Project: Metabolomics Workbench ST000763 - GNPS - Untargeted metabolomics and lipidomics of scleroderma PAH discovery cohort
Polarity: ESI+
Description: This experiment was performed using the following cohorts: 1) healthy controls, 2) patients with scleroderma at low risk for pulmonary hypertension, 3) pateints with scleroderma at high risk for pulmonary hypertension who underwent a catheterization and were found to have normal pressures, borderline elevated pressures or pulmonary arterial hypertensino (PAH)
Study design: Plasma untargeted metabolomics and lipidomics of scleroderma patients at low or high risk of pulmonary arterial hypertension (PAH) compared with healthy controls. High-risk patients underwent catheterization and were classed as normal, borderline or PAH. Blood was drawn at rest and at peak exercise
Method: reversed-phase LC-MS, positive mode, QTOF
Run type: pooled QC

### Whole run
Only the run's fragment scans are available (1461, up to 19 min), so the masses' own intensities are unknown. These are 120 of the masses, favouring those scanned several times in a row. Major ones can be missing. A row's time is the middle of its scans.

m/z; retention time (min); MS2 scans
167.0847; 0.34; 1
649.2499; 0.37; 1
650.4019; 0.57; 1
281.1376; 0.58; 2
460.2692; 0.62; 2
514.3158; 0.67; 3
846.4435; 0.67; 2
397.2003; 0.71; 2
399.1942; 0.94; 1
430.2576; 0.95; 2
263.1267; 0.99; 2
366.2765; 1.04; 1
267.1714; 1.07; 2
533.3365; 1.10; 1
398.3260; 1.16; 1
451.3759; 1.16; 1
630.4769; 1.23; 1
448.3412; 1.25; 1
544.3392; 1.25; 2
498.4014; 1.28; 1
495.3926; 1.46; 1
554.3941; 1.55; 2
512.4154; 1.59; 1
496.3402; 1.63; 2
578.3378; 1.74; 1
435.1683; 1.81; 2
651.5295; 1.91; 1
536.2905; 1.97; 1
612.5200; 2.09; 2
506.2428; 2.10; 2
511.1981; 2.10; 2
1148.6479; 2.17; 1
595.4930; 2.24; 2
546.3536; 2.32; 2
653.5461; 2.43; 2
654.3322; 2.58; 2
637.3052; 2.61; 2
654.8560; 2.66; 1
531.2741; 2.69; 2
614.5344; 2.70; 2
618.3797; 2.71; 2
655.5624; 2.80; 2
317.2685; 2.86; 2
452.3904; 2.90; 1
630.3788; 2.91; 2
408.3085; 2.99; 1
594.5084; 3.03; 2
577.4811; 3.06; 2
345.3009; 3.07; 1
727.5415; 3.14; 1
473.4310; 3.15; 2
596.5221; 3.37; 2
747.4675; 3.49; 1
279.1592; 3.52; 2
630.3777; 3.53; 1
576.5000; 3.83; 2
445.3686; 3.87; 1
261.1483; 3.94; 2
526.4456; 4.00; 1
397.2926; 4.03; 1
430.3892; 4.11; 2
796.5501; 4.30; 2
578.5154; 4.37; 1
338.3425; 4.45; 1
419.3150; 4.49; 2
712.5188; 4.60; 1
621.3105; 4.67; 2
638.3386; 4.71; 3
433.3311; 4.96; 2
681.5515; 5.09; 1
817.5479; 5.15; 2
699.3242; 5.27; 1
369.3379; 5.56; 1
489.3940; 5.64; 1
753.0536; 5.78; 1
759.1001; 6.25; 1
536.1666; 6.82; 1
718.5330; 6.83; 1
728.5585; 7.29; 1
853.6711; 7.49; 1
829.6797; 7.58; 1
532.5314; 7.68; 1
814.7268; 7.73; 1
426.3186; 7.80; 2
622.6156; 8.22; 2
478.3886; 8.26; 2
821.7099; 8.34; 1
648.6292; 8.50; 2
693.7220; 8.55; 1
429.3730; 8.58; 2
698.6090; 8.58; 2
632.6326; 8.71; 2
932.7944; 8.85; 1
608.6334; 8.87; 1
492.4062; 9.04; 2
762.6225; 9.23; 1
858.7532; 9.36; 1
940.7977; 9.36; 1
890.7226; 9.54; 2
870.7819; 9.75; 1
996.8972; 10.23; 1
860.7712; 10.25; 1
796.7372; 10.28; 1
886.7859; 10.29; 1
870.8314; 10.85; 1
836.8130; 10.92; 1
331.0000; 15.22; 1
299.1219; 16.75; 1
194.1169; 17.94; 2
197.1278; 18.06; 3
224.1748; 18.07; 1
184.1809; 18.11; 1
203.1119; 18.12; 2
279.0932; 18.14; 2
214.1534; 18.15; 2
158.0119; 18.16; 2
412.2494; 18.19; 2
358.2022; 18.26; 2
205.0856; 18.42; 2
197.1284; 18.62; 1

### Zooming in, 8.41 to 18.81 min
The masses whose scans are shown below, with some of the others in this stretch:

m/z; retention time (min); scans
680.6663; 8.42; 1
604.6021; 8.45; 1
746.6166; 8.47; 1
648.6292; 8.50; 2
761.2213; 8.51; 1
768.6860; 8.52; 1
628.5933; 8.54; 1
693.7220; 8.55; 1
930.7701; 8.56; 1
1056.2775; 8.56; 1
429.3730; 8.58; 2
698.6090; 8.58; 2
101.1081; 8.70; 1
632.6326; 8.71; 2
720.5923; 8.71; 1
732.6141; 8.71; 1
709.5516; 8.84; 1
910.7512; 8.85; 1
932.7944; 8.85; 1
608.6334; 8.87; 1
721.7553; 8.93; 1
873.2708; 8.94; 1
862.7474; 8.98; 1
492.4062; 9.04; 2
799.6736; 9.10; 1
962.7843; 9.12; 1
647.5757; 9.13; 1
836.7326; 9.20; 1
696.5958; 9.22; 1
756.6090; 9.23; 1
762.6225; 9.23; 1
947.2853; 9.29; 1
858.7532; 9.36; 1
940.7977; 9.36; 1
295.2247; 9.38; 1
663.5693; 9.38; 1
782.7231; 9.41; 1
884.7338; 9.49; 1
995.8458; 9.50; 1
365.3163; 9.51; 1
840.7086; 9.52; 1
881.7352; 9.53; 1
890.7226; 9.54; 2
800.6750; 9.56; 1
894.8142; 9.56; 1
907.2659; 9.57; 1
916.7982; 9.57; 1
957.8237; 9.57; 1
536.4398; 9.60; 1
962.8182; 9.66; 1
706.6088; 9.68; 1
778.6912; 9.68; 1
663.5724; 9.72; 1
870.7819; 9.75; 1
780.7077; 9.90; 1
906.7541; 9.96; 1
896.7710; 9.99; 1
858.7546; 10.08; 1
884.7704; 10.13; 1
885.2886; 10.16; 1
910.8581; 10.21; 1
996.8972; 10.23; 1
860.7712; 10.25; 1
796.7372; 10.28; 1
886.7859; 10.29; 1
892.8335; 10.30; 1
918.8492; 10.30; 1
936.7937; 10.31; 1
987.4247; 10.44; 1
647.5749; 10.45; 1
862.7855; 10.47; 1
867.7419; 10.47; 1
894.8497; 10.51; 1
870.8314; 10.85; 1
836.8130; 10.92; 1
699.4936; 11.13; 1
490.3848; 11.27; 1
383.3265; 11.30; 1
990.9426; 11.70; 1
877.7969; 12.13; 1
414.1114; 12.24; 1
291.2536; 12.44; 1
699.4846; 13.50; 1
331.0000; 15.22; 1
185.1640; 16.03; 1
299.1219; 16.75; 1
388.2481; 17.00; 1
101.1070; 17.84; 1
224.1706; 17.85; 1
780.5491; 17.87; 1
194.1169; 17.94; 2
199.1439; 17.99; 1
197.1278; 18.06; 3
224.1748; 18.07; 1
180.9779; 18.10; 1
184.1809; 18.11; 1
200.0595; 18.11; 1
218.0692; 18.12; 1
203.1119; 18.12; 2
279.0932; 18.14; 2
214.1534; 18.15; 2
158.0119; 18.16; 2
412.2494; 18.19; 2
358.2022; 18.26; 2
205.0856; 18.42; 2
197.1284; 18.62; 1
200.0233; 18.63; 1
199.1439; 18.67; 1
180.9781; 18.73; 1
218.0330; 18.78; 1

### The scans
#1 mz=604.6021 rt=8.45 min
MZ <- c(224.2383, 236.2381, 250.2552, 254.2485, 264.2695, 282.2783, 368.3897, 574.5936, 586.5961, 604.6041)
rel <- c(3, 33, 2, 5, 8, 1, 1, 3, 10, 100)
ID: Tentatively the lipid Cer 40:1;O2 (C40H79NO3, [M+H-H2O]+).

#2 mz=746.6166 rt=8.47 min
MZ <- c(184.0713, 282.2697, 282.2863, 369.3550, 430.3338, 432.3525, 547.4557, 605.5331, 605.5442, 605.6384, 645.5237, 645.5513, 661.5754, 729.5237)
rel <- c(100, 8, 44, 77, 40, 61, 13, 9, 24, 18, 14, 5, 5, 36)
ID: Likely formula C41H81N2O6P ([M+NH4]+, ion C41H85N3O6P+).

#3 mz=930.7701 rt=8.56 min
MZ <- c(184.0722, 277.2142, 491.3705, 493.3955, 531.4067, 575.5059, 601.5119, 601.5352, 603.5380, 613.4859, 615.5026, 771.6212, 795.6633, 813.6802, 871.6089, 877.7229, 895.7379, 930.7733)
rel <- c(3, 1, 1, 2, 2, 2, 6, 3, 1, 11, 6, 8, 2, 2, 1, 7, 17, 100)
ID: Composition C57H104NO8+; not identified further. Class: Glycerolipids.

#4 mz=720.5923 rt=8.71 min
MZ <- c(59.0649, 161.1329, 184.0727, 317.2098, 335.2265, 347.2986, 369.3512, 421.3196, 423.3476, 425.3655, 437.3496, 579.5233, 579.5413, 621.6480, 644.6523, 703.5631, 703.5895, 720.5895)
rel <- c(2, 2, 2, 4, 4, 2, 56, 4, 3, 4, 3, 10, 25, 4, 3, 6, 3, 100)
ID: Composition C47H78NO4+; not identified further. Class: Steroids and steroid derivatives.

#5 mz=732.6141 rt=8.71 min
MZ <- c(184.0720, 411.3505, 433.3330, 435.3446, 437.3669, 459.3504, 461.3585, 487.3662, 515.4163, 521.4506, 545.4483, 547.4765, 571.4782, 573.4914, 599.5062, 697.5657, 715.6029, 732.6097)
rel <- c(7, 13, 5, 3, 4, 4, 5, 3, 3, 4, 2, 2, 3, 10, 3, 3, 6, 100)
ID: Level 4: C45H82NO6+.

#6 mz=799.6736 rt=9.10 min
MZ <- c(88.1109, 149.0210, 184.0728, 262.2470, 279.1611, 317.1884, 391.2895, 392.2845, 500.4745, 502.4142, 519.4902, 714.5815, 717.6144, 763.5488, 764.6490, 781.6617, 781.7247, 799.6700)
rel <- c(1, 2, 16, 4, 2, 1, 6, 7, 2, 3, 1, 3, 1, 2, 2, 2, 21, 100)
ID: Lipid: SM 41:2;O2 (C46H91N2O6P, [M+H]+).

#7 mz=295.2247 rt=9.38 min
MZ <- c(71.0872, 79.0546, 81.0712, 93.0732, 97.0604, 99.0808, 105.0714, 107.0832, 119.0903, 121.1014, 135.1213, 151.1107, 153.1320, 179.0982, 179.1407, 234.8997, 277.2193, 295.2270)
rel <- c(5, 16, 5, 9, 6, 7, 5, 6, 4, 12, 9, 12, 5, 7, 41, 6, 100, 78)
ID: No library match. Formula: undetermined. Low-mass fragments fit 79.0546 C6H7+.

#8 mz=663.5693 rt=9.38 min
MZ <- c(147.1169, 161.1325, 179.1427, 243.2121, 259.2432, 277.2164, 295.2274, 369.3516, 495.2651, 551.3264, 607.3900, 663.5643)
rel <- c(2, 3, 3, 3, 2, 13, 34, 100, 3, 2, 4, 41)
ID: Likely formula C45H74O3 ([M+H]+, ion C45H75O3+). Class: Steroids and steroid derivatives.
Candidates for C45H74O3 [M+H]+, with the chance of each:
  CCCCCc1oc(CCCCCCC(=O)OC2CCC3(C)C(=CCC4C3CCC3(C)C(C(C)CCCC(C)C)CCC43)C2)c(C)c1C (0.14)
  not listed (0.86)

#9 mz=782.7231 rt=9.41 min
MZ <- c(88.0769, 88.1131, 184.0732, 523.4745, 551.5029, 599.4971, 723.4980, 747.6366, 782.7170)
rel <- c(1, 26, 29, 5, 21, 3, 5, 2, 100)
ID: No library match. Formula: undetermined. Low-mass fragments fit 88.1131 C5H14N+, 88.0769 C4H10NO+.

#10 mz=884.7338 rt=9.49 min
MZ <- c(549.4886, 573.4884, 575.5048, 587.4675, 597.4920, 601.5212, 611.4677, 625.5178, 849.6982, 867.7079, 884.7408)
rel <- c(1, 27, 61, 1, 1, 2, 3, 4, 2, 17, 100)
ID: Ion formula probably C55H98NO7+.

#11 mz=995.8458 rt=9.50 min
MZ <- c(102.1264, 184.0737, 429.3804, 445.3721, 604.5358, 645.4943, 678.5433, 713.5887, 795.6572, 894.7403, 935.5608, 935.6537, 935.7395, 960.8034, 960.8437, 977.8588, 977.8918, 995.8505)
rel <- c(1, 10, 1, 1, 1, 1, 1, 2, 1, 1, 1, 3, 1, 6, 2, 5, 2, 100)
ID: Ion formula probably C59H116N2O7P+. A better scan would help confirm this.

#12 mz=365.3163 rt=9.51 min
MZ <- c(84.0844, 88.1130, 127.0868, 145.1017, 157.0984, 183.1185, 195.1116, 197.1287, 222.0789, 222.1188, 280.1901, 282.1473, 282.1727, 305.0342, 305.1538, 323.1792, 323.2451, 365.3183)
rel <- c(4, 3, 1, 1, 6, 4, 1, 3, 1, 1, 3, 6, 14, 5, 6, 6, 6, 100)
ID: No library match. Formula: undetermined. Low-mass fragments fit 145.1017 C11H13+, 88.1130 C5H14N+.

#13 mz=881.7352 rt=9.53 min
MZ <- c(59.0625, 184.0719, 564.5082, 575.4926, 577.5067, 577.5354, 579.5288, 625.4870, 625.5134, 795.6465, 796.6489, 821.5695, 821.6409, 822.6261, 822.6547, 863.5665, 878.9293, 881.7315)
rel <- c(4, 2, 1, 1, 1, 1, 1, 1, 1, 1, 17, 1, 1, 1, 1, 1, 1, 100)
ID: Composition C55H97N2O6+; not identified further. Another ion of the same compound would help confirm this.

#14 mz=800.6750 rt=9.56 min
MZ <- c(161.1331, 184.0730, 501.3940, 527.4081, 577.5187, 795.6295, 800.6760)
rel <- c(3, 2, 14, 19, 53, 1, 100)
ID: Ion formula probably C50H90NO6+.

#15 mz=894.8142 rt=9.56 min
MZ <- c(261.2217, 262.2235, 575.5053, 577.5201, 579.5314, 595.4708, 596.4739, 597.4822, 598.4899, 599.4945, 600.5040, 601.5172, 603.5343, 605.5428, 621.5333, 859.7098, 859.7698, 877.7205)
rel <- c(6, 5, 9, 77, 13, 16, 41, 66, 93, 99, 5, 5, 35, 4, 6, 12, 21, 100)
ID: Composition C55H108NO7+; not identified further. A better scan would help confirm this.

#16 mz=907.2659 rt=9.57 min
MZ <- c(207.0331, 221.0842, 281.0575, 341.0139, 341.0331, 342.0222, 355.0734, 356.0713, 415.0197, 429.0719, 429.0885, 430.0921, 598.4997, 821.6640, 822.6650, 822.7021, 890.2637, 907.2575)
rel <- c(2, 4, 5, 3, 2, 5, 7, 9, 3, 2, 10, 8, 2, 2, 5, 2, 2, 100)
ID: Likely siloxane background ion.

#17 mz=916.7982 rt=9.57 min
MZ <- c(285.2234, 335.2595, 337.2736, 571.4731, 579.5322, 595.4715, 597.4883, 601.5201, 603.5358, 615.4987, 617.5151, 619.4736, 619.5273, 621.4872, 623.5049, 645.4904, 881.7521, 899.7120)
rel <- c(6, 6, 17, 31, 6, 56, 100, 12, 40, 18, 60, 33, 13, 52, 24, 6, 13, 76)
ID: Composition C57H106NO7+; not identified further. A better scan would help confirm this.

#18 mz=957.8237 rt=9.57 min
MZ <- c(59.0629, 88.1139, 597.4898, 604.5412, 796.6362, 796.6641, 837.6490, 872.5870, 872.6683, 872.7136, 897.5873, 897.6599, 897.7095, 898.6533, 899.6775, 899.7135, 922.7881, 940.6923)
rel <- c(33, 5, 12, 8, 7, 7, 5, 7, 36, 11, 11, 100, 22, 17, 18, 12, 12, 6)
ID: Ion formula probably C59H109N2O7+. Another ion of the same compound would help confirm this.

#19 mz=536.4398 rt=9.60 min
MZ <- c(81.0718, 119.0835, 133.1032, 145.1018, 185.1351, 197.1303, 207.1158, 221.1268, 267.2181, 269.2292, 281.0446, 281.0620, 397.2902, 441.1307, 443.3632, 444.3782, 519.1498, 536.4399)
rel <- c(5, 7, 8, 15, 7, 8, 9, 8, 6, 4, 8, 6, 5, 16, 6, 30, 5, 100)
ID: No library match. Formula: undetermined. Low-mass fragments fit 145.1018 C11H13+.

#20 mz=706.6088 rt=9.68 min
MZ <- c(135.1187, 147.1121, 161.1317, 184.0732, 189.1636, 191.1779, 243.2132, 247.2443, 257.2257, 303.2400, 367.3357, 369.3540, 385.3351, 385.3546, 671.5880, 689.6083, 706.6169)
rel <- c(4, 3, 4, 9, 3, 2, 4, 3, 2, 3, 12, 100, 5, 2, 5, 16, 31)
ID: Likely the lipid CE 20:4;O (C47H76O3, [M+NH4]+). A better scan would help confirm this.

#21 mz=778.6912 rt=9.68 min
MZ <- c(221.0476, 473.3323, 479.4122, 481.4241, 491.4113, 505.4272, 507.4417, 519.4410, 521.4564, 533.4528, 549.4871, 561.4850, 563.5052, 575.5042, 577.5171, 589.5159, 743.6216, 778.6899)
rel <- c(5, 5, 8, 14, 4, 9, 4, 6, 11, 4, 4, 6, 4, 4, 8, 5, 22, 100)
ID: Composition C48H92NO6+; not identified further.

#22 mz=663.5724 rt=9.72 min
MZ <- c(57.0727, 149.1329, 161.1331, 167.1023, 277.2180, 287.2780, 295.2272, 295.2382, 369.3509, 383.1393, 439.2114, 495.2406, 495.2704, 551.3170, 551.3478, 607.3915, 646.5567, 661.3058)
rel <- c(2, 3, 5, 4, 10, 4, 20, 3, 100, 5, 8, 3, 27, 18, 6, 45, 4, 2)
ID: Ion formula probably C45H75O3+.

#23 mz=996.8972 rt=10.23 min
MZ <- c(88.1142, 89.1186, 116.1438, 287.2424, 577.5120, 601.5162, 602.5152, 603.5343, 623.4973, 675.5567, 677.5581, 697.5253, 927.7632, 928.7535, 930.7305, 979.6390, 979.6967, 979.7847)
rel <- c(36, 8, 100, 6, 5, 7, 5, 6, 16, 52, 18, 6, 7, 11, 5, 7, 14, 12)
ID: Ion formula probably C64H118NO6+. A better scan would help confirm this.

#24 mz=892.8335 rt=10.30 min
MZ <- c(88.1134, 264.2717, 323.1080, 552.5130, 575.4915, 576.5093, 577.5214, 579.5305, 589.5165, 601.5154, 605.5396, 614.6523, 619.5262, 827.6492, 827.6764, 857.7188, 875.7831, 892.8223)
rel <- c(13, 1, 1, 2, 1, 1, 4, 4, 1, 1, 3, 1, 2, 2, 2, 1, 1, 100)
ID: Ion formula probably C56H110NO6+.

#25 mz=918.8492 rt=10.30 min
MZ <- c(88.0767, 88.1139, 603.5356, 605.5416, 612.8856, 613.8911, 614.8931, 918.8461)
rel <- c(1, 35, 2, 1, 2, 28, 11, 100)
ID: Ion formula probably C58H112NO6+.

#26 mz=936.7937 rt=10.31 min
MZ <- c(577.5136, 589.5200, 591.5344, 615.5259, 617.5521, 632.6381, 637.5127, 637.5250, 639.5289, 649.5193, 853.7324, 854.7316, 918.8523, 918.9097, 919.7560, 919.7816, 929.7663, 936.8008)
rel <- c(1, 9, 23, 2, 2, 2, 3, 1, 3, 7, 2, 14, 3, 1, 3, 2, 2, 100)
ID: Ion formula probably C60H104NO6+.

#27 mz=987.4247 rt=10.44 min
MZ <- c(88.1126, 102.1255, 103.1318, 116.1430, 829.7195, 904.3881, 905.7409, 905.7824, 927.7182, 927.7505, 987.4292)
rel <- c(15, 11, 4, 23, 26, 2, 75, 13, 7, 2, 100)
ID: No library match. Formula: undetermined. Low-mass fragments fit 116.1430 C7H18N+, 88.1126 C5H14N+.

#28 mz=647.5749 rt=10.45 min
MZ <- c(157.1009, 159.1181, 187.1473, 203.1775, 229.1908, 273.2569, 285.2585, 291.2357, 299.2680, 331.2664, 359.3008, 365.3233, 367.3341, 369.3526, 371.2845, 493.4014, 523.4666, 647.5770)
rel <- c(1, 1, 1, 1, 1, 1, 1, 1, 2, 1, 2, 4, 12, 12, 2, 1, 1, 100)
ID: Likely the lipid CE 18:3 (C45H74O2, [M+H]+).

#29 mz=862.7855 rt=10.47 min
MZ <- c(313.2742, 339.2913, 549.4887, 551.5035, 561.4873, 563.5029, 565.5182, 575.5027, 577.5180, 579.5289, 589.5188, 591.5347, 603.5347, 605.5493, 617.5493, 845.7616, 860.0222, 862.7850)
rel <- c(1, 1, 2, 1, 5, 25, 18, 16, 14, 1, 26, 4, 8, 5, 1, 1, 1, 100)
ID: triacylglycerol; TG 51:2; C54H100O6; [M+NH4]+.

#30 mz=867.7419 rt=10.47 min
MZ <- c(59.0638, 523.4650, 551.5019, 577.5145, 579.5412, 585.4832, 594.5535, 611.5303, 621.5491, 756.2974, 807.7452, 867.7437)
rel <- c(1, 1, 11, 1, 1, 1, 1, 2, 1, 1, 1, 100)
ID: Appears at about the same time as scan 29, and the two masses fit one molecule, C54H100O6, as [M+NH4]+ there and [M+Na]+ here. Without that clue: Ion formula probably C56H99O6+.

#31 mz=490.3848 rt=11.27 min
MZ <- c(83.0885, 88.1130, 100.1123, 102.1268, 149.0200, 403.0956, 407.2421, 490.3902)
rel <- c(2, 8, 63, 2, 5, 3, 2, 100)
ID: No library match. Formula: undetermined. Low-mass fragments fit 100.1123 C6H14N+, 88.1130 C5H14N+.

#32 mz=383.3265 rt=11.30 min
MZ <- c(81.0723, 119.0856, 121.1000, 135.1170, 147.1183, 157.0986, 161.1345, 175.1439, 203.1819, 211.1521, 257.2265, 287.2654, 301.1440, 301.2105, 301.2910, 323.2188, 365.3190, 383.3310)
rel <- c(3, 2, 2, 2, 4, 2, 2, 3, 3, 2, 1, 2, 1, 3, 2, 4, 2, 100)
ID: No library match. Formula: undetermined. Low-mass fragments fit 135.1170 C10H15+, 119.0856 C9H11+.

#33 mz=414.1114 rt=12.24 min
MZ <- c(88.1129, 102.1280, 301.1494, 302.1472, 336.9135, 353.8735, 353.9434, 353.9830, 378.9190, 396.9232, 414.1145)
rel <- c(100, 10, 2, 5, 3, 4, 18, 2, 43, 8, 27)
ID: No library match. Formula: undetermined. Low-mass fragments fit 102.1280 C6H16N+, 88.1129 C5H14N+.

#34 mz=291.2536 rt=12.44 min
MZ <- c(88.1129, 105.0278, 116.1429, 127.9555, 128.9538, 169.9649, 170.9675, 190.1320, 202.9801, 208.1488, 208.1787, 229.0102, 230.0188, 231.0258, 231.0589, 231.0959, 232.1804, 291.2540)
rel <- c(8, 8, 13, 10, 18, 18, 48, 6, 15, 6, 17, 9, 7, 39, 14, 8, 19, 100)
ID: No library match. Formula: undetermined. Precursor loses C3H9N to 232.1804. Low-mass fragments fit 116.1429 C7H18N+, 88.1129 C5H14N+.

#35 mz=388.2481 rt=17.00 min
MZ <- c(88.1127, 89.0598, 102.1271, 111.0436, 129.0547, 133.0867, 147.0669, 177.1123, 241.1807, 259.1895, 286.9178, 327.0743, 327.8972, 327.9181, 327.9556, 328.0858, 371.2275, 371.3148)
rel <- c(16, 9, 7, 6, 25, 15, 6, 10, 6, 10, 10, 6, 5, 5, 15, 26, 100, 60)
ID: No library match. Formula: undetermined. Low-mass fragments fit 133.0867 C6H13O3+, 102.1271 C6H16N+, 89.0598 C4H9O2+, 88.1127 C5H14N+.

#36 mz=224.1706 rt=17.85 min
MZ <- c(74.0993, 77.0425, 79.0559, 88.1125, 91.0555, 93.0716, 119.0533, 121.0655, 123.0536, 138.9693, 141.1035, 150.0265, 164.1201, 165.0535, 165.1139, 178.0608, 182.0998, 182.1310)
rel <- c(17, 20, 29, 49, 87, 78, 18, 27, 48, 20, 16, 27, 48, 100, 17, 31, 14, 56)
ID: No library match. Formula: undetermined.

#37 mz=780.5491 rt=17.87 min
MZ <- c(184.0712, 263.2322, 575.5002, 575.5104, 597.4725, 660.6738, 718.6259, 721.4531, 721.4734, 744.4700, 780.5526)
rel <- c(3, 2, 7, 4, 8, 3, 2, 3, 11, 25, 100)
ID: Ion formula probably C42H80NNaO8P+.

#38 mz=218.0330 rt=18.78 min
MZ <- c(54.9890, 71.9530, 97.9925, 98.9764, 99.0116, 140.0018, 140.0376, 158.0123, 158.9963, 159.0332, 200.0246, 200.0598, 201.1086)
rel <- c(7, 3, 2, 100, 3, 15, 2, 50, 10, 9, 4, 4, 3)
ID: Reads as calcium adduct ion (CaC6H12NO5+).

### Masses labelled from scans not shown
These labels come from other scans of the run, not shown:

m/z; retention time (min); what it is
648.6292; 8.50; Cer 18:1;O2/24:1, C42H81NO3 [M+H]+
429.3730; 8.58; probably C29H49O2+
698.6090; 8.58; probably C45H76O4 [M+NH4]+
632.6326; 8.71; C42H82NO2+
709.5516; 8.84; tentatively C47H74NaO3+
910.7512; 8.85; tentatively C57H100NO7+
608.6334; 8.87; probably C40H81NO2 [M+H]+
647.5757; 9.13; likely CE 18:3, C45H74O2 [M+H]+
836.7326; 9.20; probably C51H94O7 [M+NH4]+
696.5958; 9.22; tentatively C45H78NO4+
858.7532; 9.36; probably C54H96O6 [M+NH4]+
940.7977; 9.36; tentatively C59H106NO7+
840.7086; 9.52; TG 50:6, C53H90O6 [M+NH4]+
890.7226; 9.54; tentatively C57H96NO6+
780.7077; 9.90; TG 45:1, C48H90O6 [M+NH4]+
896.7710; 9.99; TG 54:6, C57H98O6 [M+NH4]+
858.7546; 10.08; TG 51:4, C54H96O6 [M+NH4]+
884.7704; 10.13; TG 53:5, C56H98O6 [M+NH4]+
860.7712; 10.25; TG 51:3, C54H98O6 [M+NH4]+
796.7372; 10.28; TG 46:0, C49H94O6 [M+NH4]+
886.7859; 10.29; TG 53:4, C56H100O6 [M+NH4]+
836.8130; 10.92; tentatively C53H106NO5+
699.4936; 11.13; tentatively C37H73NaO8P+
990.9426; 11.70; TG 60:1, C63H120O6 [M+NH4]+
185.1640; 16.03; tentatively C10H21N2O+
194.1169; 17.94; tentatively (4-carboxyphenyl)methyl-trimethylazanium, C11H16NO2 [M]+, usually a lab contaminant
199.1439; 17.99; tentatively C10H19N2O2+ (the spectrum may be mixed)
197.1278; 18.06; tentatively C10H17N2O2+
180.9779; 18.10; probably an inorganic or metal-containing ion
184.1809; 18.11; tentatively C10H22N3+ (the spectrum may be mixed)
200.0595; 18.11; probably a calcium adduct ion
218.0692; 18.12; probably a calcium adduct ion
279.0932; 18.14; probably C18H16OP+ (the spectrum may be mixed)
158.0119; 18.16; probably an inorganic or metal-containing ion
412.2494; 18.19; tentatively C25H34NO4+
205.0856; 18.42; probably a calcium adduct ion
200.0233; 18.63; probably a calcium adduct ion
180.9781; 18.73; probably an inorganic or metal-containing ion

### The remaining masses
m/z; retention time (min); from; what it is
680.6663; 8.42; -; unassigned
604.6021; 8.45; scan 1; tentatively Cer 40:1;O2, C40H79NO3 [M+H-H2O]+
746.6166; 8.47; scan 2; probably C41H81N2O6P [M+NH4]+
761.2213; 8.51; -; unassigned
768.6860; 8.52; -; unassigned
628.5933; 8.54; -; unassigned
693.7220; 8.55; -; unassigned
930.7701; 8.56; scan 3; C57H104NO8+
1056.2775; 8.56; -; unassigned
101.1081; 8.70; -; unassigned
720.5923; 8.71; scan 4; C47H78NO4+
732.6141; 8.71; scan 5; C45H82NO6+
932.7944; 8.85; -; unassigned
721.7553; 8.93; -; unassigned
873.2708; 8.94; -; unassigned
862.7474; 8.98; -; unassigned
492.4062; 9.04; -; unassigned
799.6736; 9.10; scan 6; SM 41:2;O2, C46H91N2O6P [M+H]+
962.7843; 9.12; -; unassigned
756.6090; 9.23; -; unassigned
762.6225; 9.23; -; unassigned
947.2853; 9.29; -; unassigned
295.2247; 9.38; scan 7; unassigned
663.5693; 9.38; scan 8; probably C45H74O3 [M+H]+
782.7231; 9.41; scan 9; unassigned
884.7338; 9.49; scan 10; tentatively C55H98NO7+
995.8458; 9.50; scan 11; tentatively C59H116N2O7P+
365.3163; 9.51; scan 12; unassigned
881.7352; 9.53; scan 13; probably C55H97N2O6+
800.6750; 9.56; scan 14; tentatively C50H90NO6+
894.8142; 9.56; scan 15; probably C55H108NO7+
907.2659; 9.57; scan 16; probably a siloxane background ion
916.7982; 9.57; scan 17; probably C57H106NO7+
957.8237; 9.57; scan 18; tentatively C59H109N2O7+
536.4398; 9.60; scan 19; unassigned
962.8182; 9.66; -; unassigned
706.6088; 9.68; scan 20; likely CE 20:4;O, C47H76O3 [M+NH4]+
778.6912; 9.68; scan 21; C48H92NO6+
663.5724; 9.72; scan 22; tentatively C45H75O3+
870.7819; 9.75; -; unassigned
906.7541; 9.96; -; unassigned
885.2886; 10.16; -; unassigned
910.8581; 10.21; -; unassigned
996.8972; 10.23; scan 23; tentatively C64H118NO6+
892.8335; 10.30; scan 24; tentatively C56H110NO6+
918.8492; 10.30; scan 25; tentatively C58H112NO6+
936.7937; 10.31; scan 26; perhaps an isotope peak of C60H104NO6+
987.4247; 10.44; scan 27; unassigned
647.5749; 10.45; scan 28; likely CE 18:3, C45H74O2 [M+H]+
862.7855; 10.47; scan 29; TG 51:2, C54H100O6 [M+NH4]+
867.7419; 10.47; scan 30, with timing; tentatively C56H99O6+, though it may just be [M+Na]+ of the molecule that gives 862.7855 (TG 51:2)
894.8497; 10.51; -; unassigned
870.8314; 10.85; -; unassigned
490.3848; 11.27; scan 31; unassigned
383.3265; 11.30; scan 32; unassigned
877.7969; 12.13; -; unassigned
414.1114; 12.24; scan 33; unassigned
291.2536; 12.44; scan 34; unassigned
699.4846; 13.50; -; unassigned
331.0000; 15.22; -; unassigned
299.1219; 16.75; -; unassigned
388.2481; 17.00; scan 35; unassigned
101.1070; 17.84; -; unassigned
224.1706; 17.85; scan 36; unassigned
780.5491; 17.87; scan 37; tentatively C42H80NNaO8P+
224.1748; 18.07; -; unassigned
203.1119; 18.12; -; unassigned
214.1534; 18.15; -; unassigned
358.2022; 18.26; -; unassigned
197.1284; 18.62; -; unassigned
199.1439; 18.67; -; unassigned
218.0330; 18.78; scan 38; probably a calcium adduct ion